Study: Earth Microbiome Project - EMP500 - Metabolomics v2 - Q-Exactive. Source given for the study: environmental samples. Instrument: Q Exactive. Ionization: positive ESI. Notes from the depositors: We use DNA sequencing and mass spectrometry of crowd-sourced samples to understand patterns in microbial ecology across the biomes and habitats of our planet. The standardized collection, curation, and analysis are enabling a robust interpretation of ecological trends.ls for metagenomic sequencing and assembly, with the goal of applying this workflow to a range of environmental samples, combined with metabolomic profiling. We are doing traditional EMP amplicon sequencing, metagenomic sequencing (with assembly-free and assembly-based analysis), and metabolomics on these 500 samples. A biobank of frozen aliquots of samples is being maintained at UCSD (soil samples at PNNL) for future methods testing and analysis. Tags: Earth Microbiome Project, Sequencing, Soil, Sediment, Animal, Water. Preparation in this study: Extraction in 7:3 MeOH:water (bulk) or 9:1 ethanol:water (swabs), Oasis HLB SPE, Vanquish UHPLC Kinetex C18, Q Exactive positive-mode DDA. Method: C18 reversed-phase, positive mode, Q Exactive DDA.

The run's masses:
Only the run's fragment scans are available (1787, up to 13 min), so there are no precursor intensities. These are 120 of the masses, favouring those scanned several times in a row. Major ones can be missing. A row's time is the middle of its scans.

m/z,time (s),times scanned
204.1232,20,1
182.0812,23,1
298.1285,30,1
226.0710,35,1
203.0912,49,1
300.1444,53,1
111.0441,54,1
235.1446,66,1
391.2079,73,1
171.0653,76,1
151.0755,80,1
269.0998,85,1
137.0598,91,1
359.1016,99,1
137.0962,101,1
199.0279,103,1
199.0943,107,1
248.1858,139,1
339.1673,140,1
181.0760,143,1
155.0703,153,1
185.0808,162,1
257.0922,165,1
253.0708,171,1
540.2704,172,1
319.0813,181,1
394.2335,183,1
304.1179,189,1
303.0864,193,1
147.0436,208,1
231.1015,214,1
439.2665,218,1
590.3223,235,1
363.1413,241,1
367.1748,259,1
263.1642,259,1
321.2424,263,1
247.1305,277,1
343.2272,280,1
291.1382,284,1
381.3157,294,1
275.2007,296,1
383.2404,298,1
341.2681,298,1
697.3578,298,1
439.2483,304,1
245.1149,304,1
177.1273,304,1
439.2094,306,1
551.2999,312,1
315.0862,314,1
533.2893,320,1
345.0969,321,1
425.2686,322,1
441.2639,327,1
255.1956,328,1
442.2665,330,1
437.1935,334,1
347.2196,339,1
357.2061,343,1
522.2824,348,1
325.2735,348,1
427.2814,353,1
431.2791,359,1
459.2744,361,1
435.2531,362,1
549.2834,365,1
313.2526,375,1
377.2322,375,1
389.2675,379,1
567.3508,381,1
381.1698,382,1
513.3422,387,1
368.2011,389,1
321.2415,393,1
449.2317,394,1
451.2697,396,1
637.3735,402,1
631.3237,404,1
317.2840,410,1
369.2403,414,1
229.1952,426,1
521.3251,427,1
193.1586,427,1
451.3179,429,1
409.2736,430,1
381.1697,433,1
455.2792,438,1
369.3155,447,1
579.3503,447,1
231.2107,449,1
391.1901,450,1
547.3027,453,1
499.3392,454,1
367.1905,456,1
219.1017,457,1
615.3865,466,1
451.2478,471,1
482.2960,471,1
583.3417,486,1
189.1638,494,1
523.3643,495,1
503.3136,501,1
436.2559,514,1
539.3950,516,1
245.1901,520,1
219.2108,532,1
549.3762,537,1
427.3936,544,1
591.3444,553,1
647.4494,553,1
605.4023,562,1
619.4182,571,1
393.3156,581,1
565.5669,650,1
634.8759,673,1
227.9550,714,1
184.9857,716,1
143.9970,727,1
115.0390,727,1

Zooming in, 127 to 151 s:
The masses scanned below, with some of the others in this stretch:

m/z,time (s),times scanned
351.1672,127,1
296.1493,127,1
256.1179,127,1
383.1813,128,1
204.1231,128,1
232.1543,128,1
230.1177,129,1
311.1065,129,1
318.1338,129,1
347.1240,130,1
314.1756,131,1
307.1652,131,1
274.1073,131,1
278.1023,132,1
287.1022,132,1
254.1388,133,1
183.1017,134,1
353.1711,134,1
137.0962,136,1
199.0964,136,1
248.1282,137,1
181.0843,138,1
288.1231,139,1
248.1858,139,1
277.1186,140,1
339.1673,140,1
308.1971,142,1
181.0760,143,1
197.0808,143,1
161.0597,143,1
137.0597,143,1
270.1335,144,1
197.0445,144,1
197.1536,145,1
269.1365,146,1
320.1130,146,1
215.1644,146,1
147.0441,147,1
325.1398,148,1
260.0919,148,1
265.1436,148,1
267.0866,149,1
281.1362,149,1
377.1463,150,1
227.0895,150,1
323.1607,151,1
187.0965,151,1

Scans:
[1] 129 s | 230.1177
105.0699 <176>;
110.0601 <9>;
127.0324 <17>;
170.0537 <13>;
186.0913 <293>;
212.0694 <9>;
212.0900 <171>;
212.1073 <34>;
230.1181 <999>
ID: Ion formula C14H16NO2+; adduct and structure open. Estimated probability 0.96.
Fragment ions: 230.1181 precursor | 212.1073 C14H14NO+ (loss of H2O) | 186.0913 C12H12NO+ (loss of C2H4O) | 105.0699 C8H9+

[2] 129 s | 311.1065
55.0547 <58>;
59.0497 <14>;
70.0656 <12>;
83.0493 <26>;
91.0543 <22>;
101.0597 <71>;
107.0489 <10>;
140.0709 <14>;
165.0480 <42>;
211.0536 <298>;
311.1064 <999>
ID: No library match. Ranked ion formulas (unconfirmed): C14H19N2O4S+, score 0.32. Mass differences fit C6H10O4 to 165.0480. By mass alone: 101.0597 C5H9O2+, 91.0543 C7H7+, 83.0493 C5H7O+, 55.0547 C4H7+.

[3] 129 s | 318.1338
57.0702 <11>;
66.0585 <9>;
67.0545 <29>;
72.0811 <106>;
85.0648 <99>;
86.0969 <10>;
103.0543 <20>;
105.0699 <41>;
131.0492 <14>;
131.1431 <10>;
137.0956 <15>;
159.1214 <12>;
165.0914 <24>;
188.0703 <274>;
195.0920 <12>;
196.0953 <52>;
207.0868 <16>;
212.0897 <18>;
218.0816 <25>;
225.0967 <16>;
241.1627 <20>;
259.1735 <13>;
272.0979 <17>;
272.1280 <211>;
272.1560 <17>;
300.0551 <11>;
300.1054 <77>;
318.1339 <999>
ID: C17H20NO5+; most likely C17H19NO5 as [M+H]+. No structure assigned. Estimated probability 0.72.
Fragment ions: 318.1339 precursor | 272.1280 C16H18NO3+ (loss of CH2O2) | 218.0816 C12H12NO3+ | 188.0703 C11H10NO2+ | 165.0914 C10H13O2+ | 137.0956 C9H13O+ | 131.0492 C9H7O+ | 105.0699 C8H9+ | 103.0543 C8H7+ | 85.0648 C5H9O+ | 72.0811 C4H10N+ | 67.0545 C5H7+ | 57.0702 C4H9+

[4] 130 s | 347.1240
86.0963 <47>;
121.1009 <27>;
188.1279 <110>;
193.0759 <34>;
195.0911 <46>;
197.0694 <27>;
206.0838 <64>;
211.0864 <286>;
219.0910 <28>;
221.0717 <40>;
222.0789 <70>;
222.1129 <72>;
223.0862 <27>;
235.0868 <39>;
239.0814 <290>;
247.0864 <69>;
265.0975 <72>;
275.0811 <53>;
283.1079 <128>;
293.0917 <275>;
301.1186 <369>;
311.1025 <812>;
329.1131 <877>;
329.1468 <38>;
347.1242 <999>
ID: C17H19N2O6+; most likely C17H18N2O6 as [M+H]+. No structure assigned. Estimated probability 0.97. Likely class: Harmala alkaloids.
Candidates for C17H18N2O6 [M+H]+, with the chance of each: 13% O=C(O)c1cc2c([nH]c3ccccc32)c(C(O)CC(O)C(O)CO)n1 (in silico) | 4% O=C(O)C(O)CC(O)C(O)C(O)c1nccc2c1[nH]c1ccccc12 (in silico) | 83% other
Fragment ions: 347.1242 precursor | 329.1131 C17H17N2O5+ (loss of H2O) | 311.1025 C17H15N2O4+ (loss of 2 H2O) | 301.1186 C16H17N2O4+ (loss of CH2O2) | 293.0917 C17H13N2O3+ (loss of 3 H2O) | 283.1079 C16H15N2O3+ (loss of CH2O2 + H2O) | 275.0811 C17H11N2O2+ | 265.0975 C16H13N2O2+ | 247.0864 C16H11N2O+ | 239.0814 C14H11N2O2+ | 235.0868 C15H11N2O+ | 222.1129 C12H16NO3+ | 221.0717 C14H9N2O+ | 211.0864 C13H11N2O+ | 195.0911 C13H11N2+ | 86.0963 C5H12N+

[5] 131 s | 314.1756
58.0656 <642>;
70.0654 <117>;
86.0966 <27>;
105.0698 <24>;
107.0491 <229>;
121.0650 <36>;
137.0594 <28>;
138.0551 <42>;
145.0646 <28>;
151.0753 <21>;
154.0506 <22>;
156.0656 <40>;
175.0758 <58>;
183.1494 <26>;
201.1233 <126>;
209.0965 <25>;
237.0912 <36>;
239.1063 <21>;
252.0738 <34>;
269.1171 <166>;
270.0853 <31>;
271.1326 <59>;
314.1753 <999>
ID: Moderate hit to Lotusine, COc1cc2c(cc1O)CC[N+](C)(C)C2Cc1ccc(O)cc1; C19H24NO3 as [M]+. The formula is firmer than the structure. The isomer Magnocurarine (COc1cc2c(cc1O)C(Cc1ccc(O)cc1)[N+](C)(C)CC2) fits about as well.
Fragment ions: 314.1753 precursor | 271.1326 C17H19O3+ (loss of C2H5N) | 269.1171 C17H17O3+ (loss of C2H7N) | 239.1063 C16H15O2+ (loss of C3H9NO) | 237.0912 C16H13O2+ | 209.0965 C15H13O+ | 175.0758 C11H11O2+ | 151.0753 C9H11O2+ | 145.0646 C10H9O+ | 137.0594 C8H9O2+ | 121.0650 C8H9O+ | 107.0491 C7H7O+ | 58.0656 C3H8N+

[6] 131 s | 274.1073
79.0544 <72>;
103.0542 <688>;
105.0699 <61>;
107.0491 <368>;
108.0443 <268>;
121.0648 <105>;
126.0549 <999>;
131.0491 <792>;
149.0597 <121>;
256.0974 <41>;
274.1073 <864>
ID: Ion formula C15H16NO4+; adduct and structure open. Estimated probability 1.00.
Candidates for C15H15NO4 [M+H]+, with the chance of each: 18% Cc1cc(O)cc(=O)n1C(Cc1ccccc1)C(=O)O | 16% Cc1c(O)c(=O)ccn1C(Cc1ccccc1)C(=O)O | 66% other
Fragment ions: 274.1073 precursor | 256.0974 C15H14NO3+ (loss of H2O) | 149.0597 C9H9O2+ | 131.0491 C9H7O+ | 126.0549 C6H8NO2+ | 121.0648 C8H9O+ | 108.0443 C6H6NO+ | 107.0491 C7H7O+ | 105.0699 C8H9+ | 103.0542 C8H7+ | 79.0544 C6H7+

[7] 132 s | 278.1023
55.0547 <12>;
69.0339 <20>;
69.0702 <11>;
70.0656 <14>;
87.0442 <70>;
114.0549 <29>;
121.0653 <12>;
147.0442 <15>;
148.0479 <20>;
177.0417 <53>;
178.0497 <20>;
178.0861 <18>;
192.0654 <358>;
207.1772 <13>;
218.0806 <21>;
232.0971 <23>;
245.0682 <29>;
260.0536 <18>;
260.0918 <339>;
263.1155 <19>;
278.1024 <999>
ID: Ion formula C14H16NO5+; adduct and structure open. Estimated probability 0.99.
Fragment ions: 278.1024 precursor | 260.0918 C14H14NO4+ (loss of H2O) | 232.0971 C13H14NO3+ (loss of CH2O2) | 218.0806 C12H12NO3+ (loss of C2H4O2) | 192.0654 C10H10NO3+ (loss of C4H6O2) | 178.0861 C10H12NO2+ | 178.0497 C9H8NO3+ | 177.0417 C9H7NO3+• | 147.0442 C9H7O2+ | 114.0549 C5H8NO2+ | 87.0442 C4H7O2+ | 69.0339 C4H5O+

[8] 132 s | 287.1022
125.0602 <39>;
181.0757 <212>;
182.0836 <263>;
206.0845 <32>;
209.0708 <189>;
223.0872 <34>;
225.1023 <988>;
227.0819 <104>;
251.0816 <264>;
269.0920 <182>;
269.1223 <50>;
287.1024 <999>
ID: C15H15N2O4+; most likely C15H14N2O4 as [M+H]+. No structure assigned. Estimated probability 0.95. Likely class: Harmala alkaloids.
Candidates for C15H14N2O4 [M+H]+, with the chance of each: 7% O=C(O)CC(O)C(O)c1nccc2c1[nH]c1ccccc12 (in silico) | 3% COc1ccc2c(c1)[nH]c1c(C(O)CC(=O)O)nccc12 (in silico) | 90% other
Fragment ions: 287.1024 precursor | 269.0920 C15H13N2O3+ (loss of H2O) | 251.0816 C15H11N2O2+ (loss of 2 H2O) | 227.0819 C13H11N2O2+ (loss of C2H4O2) | 225.1023 C14H13N2O+ (loss of CH2O3) | 209.0708 C13H9N2O+ (loss of C2H6O3) | 182.0836 C12H10N2+• | 181.0757 C12H9N2+

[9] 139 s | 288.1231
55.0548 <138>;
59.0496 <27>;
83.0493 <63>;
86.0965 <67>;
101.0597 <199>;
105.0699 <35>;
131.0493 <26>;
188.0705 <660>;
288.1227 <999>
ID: Ion formula C16H18NO4+; adduct and structure open. Estimated probability 0.94.
Fragment ions: 288.1227 precursor | 188.0705 C11H10NO2+ | 105.0699 C8H9+ | 101.0597 C5H9O2+ | 86.0965 C5H12N+ | 83.0493 C5H7O+ | 59.0496 C3H7O+ | 55.0548 C4H7+

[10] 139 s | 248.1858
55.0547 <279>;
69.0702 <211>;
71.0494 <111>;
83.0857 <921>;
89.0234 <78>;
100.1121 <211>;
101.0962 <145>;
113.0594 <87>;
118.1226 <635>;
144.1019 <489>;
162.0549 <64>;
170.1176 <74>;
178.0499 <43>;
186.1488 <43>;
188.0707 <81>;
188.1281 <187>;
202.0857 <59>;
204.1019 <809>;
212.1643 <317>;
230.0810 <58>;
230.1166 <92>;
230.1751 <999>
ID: C12H26NO4+; most likely C12H25NO4 as [M+H]+. No structure assigned. Estimated probability 0.98. Likely class: Fatty Acyls.
Fragment ions: 230.1751 C12H24NO3+ (loss of H2O) | 212.1643 C12H22NO2+ (loss of 2 H2O) | 188.1281 C9H18NO3+ (loss of C3H8O) | 186.1488 C10H20NO2+ (loss of C2H6O2) | 170.1176 C9H16NO2+ | 144.1019 C7H14NO2+ | 118.1226 C6H16NO+ | 113.0594 C6H9O2+ | 101.0962 C6H13O+ | 100.1121 C6H14N+ | 89.0234 C3H5O3+ | 83.0857 C6H11+ | 71.0494 C4H7O+ | 69.0702 C5H9+ | 55.0547 C4H7+

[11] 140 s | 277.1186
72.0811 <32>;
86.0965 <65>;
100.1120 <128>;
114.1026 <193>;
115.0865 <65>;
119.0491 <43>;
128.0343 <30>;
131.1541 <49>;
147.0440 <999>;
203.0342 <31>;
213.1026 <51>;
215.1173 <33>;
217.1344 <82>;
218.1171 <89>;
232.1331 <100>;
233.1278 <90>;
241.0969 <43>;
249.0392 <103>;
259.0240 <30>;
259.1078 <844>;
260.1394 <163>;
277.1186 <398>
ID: C14H17N2O4+; most likely C14H16N2O4 as [M+H]+. No structure assigned. Estimated probability 0.75.
Fragment ions: 277.1186 precursor | 259.1078 C14H15N2O3+ (loss of H2O) | 241.0969 C14H13N2O2+ (loss of 2 H2O) | 233.1278 C13H17N2O2+ (loss of CO2) | 218.1171 C13H16NO2+ (loss of CHNO2) | 213.1026 C13H13N2O+ (loss of CH2O2 + H2O) | 147.0440 C9H7O2+ | 119.0491 C8H7O+ | 115.0865 C5H11N2O+ | 86.0965 C5H12N+

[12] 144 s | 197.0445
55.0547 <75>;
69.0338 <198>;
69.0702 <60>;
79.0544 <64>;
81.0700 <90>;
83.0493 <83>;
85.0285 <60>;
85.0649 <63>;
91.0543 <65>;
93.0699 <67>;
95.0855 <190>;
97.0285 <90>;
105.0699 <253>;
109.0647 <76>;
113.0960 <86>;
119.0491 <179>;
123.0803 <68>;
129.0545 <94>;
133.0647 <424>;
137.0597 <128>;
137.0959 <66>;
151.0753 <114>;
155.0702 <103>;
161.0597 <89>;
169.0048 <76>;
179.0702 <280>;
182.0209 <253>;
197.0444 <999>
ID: Ion formula probably C9H9O5+.

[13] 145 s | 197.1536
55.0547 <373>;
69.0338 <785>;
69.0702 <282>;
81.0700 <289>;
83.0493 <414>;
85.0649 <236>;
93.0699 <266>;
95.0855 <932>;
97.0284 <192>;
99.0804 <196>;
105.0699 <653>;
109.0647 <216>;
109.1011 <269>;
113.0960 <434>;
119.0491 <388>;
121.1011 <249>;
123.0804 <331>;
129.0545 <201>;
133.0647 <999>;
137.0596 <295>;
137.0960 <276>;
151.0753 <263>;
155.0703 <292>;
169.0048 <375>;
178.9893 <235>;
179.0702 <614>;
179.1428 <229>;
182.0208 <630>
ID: Ion formula C12H21O2+; adduct and structure open. Estimated probability 0.99.
Candidates for C12H20O2 [M+H]+, with the chance of each: 21% Dodec-2-en-1,5-olide, CCCCCCCC1CC=CC(=O)O1 | 11% CC1OC2CCCCC(=O)C2(C)C1C | 68% other
Fragment ions: 179.1428 C12H19O+ (loss of H2O) | 137.0960 C9H13O+ (loss of C3H8O) | 123.0804 C8H11O+ (loss of C4H10O) | 113.0960 C7H13O+ (loss of C5H8O) | 109.1011 C8H13+ (loss of C4H8O2) | 109.0647 C7H9O+ (loss of C5H12O) | 105.0699 C8H9+ | 99.0804 C6H11O+ (loss of C6H10O) | 97.0284 C5H5O2+ | 95.0855 C7H11+ | 93.0699 C7H9+ | 85.0649 C5H9O+ | 83.0493 C5H7O+ | 81.0700 C6H9+ | 69.0702 C5H9+ | 69.0338 C4H5O+ | 55.0547 C4H7+

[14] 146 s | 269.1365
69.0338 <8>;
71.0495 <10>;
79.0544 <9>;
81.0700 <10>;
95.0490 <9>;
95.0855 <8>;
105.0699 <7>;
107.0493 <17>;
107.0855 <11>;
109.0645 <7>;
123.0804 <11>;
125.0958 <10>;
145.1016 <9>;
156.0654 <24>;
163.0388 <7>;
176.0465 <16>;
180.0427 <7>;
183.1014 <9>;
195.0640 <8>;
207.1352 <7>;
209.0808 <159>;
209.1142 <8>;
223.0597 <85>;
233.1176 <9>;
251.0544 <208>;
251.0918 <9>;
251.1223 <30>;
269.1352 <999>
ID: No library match. No confident formula. By mass alone: 123.0804 C8H11O+, 107.0855 C8H11+, 107.0493 C7H7O+.

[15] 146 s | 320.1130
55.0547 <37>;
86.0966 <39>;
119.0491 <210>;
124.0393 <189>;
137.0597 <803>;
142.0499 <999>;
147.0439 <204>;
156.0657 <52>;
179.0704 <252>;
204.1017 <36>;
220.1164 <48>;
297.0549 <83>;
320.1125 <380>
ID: C16H18NO6+; most likely C16H17NO6 as [M+H]+. No structure assigned. Estimated probability 0.87.
Fragment ions: 320.1125 precursor | 179.0704 C10H11O3+ | 156.0657 C7H10NO3+ | 147.0439 C9H7O2+ | 142.0499 C6H8NO3+ | 137.0597 C8H9O2+ | 124.0393 C6H6NO2+ | 119.0491 C8H7O+

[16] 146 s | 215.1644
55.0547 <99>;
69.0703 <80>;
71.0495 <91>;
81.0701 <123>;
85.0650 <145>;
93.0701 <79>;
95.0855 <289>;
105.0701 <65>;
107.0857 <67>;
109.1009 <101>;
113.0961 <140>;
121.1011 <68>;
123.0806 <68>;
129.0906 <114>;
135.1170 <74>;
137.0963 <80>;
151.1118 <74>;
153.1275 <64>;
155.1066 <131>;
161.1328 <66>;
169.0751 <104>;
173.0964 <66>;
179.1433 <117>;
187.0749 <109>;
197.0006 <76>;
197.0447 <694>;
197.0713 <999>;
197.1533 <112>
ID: Ion formula probably C12H23O3+.

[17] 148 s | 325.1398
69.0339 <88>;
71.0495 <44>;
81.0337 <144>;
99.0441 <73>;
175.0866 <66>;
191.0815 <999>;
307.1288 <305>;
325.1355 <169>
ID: [M+H]+ of C15H20N2O6, probably Quinoxalinedione + 2Methyl +, Cc1cc2[nH]c(=O)c(=O)n(CC(O)C(O)C(O)CO)c2cc1C. Estimated probability 0.84. Likely class: Diazanaphthalenes.
Candidates for C15H20N2O6 [M+H]+, with the chance of each: 84% Quinoxalinedione + 2Methyl +, Cc1cc2[nH]c(=O)c(=O)n(CC(O)C(O)C(O)CO)c2cc1C | 16% other
Fragment ions: 307.1288 C15H19N2O5+ (loss of H2O) | 191.0815 C10H11N2O2+ from *n1c(=O)c(=O)[nH]c2cc(C)c(C)cc21 | 175.0866 C10H11N2O+ | 99.0441 C5H7O2+ | 81.0337 C5H5O+ | 71.0495 C4H7O+ | 69.0339 C4H5O+

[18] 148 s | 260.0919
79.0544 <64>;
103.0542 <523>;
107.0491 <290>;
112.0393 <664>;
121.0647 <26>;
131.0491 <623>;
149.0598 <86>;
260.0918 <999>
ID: Ion formula C14H14NO4+; adduct and structure open. Estimated probability 0.98.
Fragment ions: 260.0918 precursor | 149.0598 C9H9O2+ | 131.0491 C9H7O+ | 112.0393 C5H6NO2+ | 107.0491 C7H7O+ | 103.0542 C8H7+ | 79.0544 C6H7+

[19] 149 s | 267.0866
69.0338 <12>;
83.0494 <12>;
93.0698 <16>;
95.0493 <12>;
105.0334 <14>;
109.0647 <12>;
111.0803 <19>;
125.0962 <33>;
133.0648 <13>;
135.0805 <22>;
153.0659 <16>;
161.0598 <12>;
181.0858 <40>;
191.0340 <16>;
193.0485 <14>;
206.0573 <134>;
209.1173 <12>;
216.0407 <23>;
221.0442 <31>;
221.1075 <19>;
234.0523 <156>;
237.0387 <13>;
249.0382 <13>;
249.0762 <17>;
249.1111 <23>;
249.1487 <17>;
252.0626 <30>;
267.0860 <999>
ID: C13H15O6+; most likely C13H14O6 as [M+H]+. No structure assigned. Estimated probability 0.93.
Candidates for C13H14O6 [M+H]+, with the chance of each: 9% COc1cc2c(C)c(CO)oc(=O)c2c(O)c1OC (in silico) | 4% 8-hydroxy-5,6,7-trimethoxy-3-methylisochromen-1-one, COc1c(OC)c(O)c2c(=O)oc(C)cc2c1OC | 87% other
Fragment ions: 267.0860 precursor | 252.0626 C12H12O6+• | 249.0762 C13H13O5+ (loss of H2O) | 237.0387 C11H9O6+ (loss of C2H6) | 234.0523 C12H10O5+• | 221.0442 C11H9O5+ (loss of C2H6O) | 206.0573 C11H10O4+• | 191.0340 C10H7O4+ (loss of C3H8O2) | 181.0858 C10H13O3+ (loss of C3H2O3) | 161.0598 C10H9O2+ | 135.0805 C9H11O+ | 133.0648 C9H9O+ | 111.0803 C7H11O+ | 109.0647 C7H9O+ | 105.0334 C7H5O+ | 95.0493 C6H7O+ | 93.0698 C7H9+ | 83.0494 C5H7O+ | 69.0338 C4H5O+

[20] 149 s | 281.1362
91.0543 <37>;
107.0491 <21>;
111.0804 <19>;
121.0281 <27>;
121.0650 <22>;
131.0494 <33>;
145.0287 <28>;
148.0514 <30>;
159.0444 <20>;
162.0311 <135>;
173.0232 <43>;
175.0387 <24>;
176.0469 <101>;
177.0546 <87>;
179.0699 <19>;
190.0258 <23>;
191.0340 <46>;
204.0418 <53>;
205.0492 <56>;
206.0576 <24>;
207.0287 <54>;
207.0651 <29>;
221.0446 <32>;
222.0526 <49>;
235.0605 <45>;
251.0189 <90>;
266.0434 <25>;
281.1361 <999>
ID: Ion formula probably C13H22NaO5+. The call may need more than this one scan.

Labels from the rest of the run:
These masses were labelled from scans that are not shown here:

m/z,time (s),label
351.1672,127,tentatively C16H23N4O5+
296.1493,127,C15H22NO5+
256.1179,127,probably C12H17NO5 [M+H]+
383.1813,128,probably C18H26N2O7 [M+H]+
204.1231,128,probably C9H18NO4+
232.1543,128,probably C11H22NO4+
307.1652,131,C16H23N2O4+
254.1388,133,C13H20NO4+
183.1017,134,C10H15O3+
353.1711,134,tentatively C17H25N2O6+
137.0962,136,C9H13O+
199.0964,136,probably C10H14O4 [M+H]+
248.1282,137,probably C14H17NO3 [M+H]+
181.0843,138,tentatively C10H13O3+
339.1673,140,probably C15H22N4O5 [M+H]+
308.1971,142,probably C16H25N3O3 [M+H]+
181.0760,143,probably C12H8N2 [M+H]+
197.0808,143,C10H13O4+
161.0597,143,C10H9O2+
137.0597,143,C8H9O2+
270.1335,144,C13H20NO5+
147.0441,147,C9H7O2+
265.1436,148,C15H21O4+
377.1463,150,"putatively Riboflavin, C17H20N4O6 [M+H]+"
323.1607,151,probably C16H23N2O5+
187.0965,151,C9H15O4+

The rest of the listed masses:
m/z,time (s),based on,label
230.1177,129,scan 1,C14H16NO2+
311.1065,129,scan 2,unknown
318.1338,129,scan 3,probably C17H19NO5 [M+H]+
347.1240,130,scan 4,probably C17H18N2O6 [M+H]+
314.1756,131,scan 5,"tentatively Lotusine or an isomer, C19H24NO3 [M]+"
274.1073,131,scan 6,C15H16NO4+
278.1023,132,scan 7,C14H16NO5+
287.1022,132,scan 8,probably C15H14N2O4 [M+H]+
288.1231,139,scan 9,C16H18NO4+
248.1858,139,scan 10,probably C12H25NO4 [M+H]+
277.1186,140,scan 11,probably C14H16N2O4 [M+H]+
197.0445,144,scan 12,tentatively C9H9O5+
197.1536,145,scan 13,C12H21O2+
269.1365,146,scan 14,unknown
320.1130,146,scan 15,probably C16H17NO6 [M+H]+
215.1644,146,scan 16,tentatively C12H23O3+
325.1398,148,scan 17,"likely Quinoxalinedione + 2Methyl +, C15H20N2O6 [M+H]+"
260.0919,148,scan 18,C14H14NO4+
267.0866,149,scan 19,probably C13H14O6 [M+H]+
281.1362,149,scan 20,tentatively C13H22NaO5+
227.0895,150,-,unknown